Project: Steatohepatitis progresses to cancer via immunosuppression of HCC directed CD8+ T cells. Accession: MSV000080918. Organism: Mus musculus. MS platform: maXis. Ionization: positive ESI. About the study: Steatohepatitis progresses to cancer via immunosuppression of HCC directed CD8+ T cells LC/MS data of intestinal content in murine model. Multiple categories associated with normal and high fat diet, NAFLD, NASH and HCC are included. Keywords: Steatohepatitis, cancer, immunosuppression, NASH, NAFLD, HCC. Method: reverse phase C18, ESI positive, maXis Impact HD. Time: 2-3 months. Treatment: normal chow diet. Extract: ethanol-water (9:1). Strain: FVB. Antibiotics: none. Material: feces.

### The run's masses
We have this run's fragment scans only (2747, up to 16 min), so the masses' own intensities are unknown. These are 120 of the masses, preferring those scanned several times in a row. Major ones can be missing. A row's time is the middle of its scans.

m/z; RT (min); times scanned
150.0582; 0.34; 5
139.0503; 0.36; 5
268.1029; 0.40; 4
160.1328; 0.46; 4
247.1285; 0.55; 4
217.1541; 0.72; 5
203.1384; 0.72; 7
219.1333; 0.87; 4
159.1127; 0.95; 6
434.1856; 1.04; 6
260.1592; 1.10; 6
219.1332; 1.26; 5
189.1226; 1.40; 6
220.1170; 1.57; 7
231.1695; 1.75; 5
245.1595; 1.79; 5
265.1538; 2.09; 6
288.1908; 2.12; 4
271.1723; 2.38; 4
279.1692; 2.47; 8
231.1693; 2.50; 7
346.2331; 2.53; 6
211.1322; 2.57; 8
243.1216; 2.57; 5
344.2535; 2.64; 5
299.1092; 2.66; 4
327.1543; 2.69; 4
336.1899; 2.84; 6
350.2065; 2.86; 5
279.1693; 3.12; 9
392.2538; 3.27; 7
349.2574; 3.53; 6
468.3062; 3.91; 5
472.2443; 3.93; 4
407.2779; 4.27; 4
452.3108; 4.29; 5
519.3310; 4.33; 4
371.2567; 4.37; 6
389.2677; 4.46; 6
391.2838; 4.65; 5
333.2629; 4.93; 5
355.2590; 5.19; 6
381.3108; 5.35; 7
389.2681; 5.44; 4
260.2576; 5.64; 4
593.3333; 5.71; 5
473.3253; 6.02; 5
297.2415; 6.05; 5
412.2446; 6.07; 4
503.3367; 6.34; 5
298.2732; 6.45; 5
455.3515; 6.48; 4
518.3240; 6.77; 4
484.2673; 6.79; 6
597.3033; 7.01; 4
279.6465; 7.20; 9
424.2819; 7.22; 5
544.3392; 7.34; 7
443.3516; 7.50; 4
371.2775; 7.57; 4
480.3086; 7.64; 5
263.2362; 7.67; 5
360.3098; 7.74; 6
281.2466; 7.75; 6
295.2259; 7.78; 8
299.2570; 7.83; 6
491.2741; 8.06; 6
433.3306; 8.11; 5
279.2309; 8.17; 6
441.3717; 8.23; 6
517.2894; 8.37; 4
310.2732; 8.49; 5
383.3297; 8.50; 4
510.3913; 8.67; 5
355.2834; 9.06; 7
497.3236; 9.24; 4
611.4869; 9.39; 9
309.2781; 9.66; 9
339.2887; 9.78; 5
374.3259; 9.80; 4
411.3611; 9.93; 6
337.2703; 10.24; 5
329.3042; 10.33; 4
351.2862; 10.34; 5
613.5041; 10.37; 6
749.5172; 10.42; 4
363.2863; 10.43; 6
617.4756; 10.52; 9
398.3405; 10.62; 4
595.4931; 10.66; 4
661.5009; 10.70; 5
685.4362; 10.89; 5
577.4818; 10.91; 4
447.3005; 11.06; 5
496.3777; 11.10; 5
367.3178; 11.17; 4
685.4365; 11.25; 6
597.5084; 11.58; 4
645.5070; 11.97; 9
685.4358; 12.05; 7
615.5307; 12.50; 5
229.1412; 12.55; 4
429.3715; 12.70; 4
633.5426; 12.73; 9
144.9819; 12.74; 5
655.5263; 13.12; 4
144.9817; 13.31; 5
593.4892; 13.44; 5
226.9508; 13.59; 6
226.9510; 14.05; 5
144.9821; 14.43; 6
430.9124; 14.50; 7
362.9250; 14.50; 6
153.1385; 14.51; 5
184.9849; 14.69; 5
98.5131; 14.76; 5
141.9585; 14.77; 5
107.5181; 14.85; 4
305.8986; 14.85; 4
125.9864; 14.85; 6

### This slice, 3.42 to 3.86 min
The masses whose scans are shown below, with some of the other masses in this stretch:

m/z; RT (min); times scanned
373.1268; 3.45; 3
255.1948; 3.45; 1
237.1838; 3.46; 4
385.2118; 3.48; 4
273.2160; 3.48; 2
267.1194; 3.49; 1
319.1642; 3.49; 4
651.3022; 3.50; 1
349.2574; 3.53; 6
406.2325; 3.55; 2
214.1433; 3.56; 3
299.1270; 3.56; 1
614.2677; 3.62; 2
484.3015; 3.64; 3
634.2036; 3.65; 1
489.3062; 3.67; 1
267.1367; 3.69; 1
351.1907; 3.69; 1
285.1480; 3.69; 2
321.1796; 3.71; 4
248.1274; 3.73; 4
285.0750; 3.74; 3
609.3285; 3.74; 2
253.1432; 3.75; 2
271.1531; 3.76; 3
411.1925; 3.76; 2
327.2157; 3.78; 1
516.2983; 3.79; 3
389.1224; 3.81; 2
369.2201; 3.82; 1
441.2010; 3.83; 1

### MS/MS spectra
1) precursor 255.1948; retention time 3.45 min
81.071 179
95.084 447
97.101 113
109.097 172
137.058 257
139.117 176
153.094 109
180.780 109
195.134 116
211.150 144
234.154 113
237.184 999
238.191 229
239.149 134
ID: Ion formula probably C15H27O3+.

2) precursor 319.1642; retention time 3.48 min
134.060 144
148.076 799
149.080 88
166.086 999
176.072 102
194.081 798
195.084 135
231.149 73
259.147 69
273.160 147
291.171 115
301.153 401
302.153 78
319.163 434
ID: Ion formula C17H23N2O4+; adduct and structure open.
Annotated peaks:
  319.163 = C17H23N2O4+ (precursor)
  291.171 = C16H23N2O3+
  273.160 = C16H21N2O2+
  231.149 = C14H19N2O+
  194.081 = C10H12NO3+
  166.086 = C9H12NO2+
  148.076 = C9H10NO+
  134.060 = C8H8NO+

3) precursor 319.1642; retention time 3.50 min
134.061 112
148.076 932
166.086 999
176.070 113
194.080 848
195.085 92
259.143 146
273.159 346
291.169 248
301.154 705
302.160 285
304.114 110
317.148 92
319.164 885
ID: C17H23N2O4+; most likely C17H22N2O4 as [M+H]+. No structure assigned.
Annotated peaks:
  319.164 = C17H23N2O4+ (precursor)
  301.154 = C17H21N2O3+
  291.169 = C16H23N2O3+
  273.159 = C16H21N2O2+
  259.143 = C15H19N2O2+
  166.086 = C9H12NO2+
  148.076 = C9H10NO+
  134.061 = C8H8NO+

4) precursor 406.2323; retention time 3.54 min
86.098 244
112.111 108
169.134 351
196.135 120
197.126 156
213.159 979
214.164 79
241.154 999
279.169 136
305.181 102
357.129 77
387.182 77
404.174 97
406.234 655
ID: C21H32N3O5+; most likely C21H31N3O5 as [M+H]+. No structure assigned.
Annotated peaks:
  406.234 = C21H32N3O5+ (precursor)
  279.169 = C15H23N2O3+
  241.154 = C12H21N2O3+
  213.159 = C11H21N2O2+
  169.134 = C9H17N2O+

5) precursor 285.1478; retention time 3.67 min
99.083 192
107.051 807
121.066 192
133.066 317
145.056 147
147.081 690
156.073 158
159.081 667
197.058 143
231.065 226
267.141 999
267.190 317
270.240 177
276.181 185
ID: Ion formula C18H21O3+; adduct and structure open. Much of the strong signal is not assigned to this ion.

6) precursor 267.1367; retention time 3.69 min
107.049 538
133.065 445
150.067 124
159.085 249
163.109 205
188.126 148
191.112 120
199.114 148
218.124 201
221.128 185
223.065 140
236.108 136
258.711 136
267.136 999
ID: By mass alone: 107.049 C7H7O+. No formula scored well. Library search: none.

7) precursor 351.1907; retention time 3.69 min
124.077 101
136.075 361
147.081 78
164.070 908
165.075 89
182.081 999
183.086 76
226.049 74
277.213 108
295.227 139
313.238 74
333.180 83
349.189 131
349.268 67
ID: C18H27N2O5+; most likely C18H26N2O5 as [M+H]+. No structure assigned.
Annotated peaks:
  333.180 = C18H25N2O4+
  182.081 = C9H12NO3+
  164.070 = C9H10NO2+
  147.081 = C10H11O+
  136.075 = C8H10NO+

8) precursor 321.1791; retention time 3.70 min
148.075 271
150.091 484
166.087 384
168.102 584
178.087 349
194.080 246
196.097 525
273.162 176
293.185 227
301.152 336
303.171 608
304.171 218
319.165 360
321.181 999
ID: C17H25N2O4+; most likely C17H24N2O4 as [M+H]+. No structure assigned.
Annotated peaks:
  321.181 = C17H25N2O4+ (precursor)
  303.171 = C17H23N2O3+
  293.185 = C16H25N2O3+
  196.097 = C10H14NO3+
  194.080 = C10H12NO3+
  178.087 = C10H12NO2+
  168.102 = C9H14NO2+
  150.091 = C9H12NO+
  148.075 = C9H10NO+

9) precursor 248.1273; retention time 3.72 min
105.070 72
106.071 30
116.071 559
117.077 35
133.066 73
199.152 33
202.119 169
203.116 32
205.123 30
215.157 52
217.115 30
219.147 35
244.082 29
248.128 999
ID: C14H18NO3+; most likely C14H17NO3 as [M+H]+. No structure assigned. Likely class: Carboxylic acids and derivatives.
Annotated peaks:
  248.128 = C14H18NO3+ (precursor)
  205.123 = C13H17O2+
  116.071 = C5H10NO2+
  105.070 = C8H9+
Chance of each structure for C14H17NO3 [M+H]+:
  1-(3-phenylpropanoyl)pyrrolidine-2-carboxylic acid, O=C(O)C1CCCN1C(=O)CCc1ccccc1 (0.14)
  none of these (0.86)

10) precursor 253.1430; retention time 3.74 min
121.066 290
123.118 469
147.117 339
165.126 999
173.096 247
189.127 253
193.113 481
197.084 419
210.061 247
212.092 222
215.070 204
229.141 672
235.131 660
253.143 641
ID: Mass differences fit CH2O2 + H2O to 189.127. By mass alone: 147.117 C11H15+. No formula scored well. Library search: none.

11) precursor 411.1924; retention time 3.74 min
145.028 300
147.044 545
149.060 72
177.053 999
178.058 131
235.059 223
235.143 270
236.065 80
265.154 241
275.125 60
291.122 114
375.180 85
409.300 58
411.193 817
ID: C23H27N2O5+; most likely C23H26N2O5 as [M+H]+. No structure assigned. This scan alone may not settle the call.
Annotated peaks:
  411.193 = C23H27N2O5+ (precursor)
  291.122 = C16H19O5+
  265.154 = C14H21N2O3+
  235.143 = C13H19N2O2+
  149.060 = C9H9O2+
  147.044 = C9H7O2+
  145.028 = C9H5O2+
Chance of each structure for C23H26N2O5 [M+H]+:
  COc1cc(C=CC(=O)NCCCCNC(=O)C=Cc2ccc(O)cc2)ccc1O (0.31)
  COc1ccc(C=CC(=O)NCCCCNC(=O)C=Cc2cccc(O)c2)cc1O (0.07)
  Coumaroyl feruloylputrescine, COc1cc(C=CC(=O)N(CCCCN)C(=O)C=Cc2ccc(O)cc2)ccc1O (0.04)
  none of these (0.58)

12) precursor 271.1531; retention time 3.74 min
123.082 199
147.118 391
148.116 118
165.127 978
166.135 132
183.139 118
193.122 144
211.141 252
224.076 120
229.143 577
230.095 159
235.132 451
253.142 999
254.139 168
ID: Ion formula probably C14H23O5+.

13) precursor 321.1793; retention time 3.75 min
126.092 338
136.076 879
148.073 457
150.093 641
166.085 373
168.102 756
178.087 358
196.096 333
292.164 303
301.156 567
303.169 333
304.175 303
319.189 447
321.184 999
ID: Mass differences fit H2O to 303.169. By mass alone: 136.076 C8H10NO+, 126.092 C7H12NO+. No formula scored well. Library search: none.

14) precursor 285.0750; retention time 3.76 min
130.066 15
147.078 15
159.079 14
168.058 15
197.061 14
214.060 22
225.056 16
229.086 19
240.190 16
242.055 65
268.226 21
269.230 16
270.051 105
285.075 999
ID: Ion formula C16H13O5+; adduct and structure open.

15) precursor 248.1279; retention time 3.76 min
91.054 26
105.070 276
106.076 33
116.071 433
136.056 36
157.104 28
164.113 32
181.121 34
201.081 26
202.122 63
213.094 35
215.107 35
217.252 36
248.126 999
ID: Mass differences fit CH2O2 to 202.122. Ranked ion formulas (unconfirmed): C14H18NO3+ 0.93. The first would be C14H17NO3 as [M+H]+. Under C14H18NO3+: assigned ions: 202.122 C13H16NO+, 116.071 C5H10NO2+, 105.070 C8H9+, 91.054 C7H7+. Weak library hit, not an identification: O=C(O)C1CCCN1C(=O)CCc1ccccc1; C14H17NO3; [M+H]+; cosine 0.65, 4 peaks.

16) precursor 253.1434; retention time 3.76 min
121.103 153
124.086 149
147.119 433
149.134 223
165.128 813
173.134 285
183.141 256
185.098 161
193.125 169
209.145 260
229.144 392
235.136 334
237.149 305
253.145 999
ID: Ion formula probably C14H21O4+. Much of the strong signal is not assigned to this ion.

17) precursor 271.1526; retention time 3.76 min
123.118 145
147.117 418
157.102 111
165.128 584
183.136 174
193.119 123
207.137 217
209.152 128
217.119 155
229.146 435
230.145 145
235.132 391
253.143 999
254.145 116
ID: Ion formula probably C14H23O5+. This scan alone may not settle the call.
Annotated peaks:
  253.143 = C14H21O4+
  235.132 = C14H19O3+
  165.128 = C11H17O+
  157.102 = C12H13+
  147.117 = C11H15+

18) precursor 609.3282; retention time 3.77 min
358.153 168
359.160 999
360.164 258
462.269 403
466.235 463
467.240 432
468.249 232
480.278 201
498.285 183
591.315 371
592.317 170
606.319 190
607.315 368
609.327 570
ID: C33H45N4O7+; most likely C33H44N4O7 as [M+H]+. No structure assigned. Likely class: Tetrapyrroles and derivatives. This scan alone may not settle the call.
Annotated peaks:
  609.327 = C33H45N4O7+ (precursor)
  591.315 = C33H43N4O6+
  498.285 = C29H40NO6+
  480.278 = C32H36N2O2+•
  468.249 = C26H34N3O5+
  467.240 = C26H33N3O5+•
  359.160 = C19H23N2O5+
  358.153 = C19H22N2O5+•

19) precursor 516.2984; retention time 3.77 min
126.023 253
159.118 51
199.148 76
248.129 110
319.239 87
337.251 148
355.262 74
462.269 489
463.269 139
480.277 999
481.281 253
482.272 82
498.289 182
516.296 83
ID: Level 3: C26H45NO7S | [M+H]+ | taurohyocholic acid or isomer | CC(CCC(=O)NCCS(=O)(=O)O)C1CCC2C3C(O)C(O)C4CC(O)CCC4(C)C3CCC12C The spectrum does not separate it from Taurocholic acid (CC(CCC(O)=NCCS(=O)(=O)O)C1CCC2C3C(O)CC4CC(O)CCC4(C)C3CC(O)C12C). Belongs to Lipids and lipid-like molecules > Steroids and steroid derivatives.
Annotated peaks:
  516.296 = C26H46NO7S+ (precursor)
  498.289 = C26H44NO6S+
  480.277 = C26H42NO5S+
  462.269 = C26H40NO4S+
  355.262 = C24H35O2+
  337.251 = C24H33O+
  126.023 = C2H8NO3S+

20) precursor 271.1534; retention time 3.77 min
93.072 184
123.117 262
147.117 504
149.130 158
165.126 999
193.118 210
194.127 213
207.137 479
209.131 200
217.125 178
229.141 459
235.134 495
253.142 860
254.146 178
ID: Ion formula probably C14H23O5+.

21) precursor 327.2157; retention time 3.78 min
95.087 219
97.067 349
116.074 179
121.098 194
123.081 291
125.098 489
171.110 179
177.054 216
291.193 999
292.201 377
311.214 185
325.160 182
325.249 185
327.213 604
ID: By mass alone: 123.081 C8H11O+. No formula scored well. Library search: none.

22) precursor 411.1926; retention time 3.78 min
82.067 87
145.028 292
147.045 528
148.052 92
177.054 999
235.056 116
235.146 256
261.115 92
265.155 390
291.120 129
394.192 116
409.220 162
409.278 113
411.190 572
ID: C23H27N2O5+; most likely C23H26N2O5 as [M+H]+. No structure assigned. This scan alone may not settle the call.
Annotated peaks:
  411.190 = C23H27N2O5+ (precursor)
  265.155 = C14H21N2O3+
  177.054 = C10H9O3+
  147.045 = C9H7O2+
  145.028 = C9H5O2+
Chance of each structure for C23H26N2O5 [M+H]+:
  COc1cc(C=CC(=O)NCCCCNC(=O)C=Cc2ccc(O)cc2)ccc1O (0.31)
  COc1ccc(C=CC(=O)NCCCCNC(=O)C=Cc2cccc(O)c2)cc1O (0.07)
  Coumaroyl feruloylputrescine, COc1cc(C=CC(=O)N(CCCCN)C(=O)C=Cc2ccc(O)cc2)ccc1O (0.04)
  none of these (0.58)

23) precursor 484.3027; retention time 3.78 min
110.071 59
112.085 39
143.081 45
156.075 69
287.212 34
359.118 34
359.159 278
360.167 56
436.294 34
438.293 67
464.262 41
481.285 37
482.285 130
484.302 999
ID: By mass alone: 143.081 C6H11N2O2+, 110.071 C5H8N3+. No formula scored well. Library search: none.

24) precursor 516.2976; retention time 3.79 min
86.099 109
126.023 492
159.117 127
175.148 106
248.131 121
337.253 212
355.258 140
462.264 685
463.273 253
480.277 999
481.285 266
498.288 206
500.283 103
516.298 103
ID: [M+H]+ of C26H45NO7S; best candidate, uncertain: taurohyocholic acid, CC(CCC(=O)NCCS(=O)(=O)O)C1CCC2C3C(O)C(O)C4CC(O)CCC4(C)C3CCC12C. Likely class: Steroids and steroid derivatives.
Annotated peaks:
  516.298 = C26H46NO7S+ (precursor)
  498.288 = C26H44NO6S+
  481.285 = C26H43NO5S+•
  480.277 = C26H42NO5S+
  463.273 = C23H43O7S+
  337.253 = C24H33O+
  248.131 = C11H22NO3S+
  175.148 = C13H19+
  159.117 = C12H15+
  126.023 = C2H8NO3S+
Chance of each structure for C26H45NO7S [M+H]+:
  taurohyocholic acid, CC(CCC(=O)NCCS(=O)(=O)O)C1CCC2C3C(O)C(O)C4CC(O)CCC4(C)C3CCC12C (0.54)
  CC(CCC(=O)NCCS(=O)(=O)O)C1CCC2C3CC(O)C4CC(O)CCC4(C)C3CC(O)C12C (0.07)
  CC(CCC(=O)NCCS(=O)(=O)O)C1CCC2C3(O)CCC4CC(O)CCC4(C)C3CC(O)C12C (0.05)
  none of these (0.34)

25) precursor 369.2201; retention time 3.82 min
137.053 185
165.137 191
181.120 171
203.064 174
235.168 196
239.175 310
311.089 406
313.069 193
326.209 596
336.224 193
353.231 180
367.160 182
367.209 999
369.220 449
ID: No formula scored well. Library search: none.

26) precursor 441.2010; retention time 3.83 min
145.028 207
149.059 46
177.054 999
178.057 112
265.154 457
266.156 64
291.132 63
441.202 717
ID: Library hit: Diferuloyl putrescine; C24H28N2O6; [M+H]+; COc1cc(C=CC(=O)NCCCCNC(=O)C=Cc2ccc(O)c(OC)c2)ccc1O. Compound class: Benzenoids > Phenols.
Annotated peaks:
  441.202 = C24H29N2O6+ (precursor)
  265.154 = C14H21N2O3+ (piece *NCCCCNC(=O)C=Cc1ccc(O)c(OC)c1)
  177.054 = C10H9O3+ feruloyl acylium
  149.059 = C9H9O2+ (piece *C=Cc1ccc(O)c(OC)c1)
  145.028 = C9H5O2+

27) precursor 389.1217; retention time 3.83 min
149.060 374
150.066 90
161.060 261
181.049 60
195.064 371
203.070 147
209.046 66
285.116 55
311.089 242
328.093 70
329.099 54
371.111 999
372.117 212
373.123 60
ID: C20H21O8+; most likely C20H20O8 as [M+H]+. No structure assigned.
Annotated peaks:
  371.111 = C20H19O7+
  203.070 = C12H11O3+
  195.064 = C10H11O4+
  181.049 = C9H9O4+
  161.060 = C10H9O2+
  149.060 = C9H9O2+

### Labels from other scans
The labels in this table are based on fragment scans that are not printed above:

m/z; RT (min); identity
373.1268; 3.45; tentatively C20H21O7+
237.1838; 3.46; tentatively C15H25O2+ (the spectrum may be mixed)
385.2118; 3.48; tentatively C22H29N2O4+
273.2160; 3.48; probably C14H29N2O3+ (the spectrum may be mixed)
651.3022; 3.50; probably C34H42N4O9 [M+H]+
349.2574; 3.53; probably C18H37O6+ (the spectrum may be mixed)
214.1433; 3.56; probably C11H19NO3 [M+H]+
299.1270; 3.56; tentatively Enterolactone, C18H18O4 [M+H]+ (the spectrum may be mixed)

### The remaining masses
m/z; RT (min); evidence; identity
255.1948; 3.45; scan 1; tentatively C15H27O3+
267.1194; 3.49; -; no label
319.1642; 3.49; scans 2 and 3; probably C17H22N2O4 [M+H]+
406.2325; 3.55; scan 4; probably C21H31N3O5 [M+H]+
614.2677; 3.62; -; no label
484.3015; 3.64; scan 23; no label
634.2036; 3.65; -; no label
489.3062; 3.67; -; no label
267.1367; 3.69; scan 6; no label
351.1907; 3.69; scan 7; probably C18H26N2O5 [M+H]+
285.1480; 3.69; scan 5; probably C18H21O3+ (the spectrum may be mixed)
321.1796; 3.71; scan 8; probably C17H24N2O4 [M+H]+
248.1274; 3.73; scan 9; probably C14H17NO3 [M+H]+
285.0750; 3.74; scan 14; probably C16H13O5+
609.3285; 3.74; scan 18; probably C33H44N4O7 [M+H]+
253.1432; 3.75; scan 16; tentatively C14H21O4+ (the spectrum may be mixed)
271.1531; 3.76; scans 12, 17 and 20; tentatively C14H23O5+
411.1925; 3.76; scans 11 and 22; probably C23H26N2O5 [M+H]+
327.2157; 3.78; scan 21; no label
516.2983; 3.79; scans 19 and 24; tentatively taurohyocholic acid or an isomer, C26H45NO7S [M+H]+
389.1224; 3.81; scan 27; probably C20H20O8 [M+H]+
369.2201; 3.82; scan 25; no label
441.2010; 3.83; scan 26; putatively Diferuloyl putrescine, C24H28N2O6 [M+H]+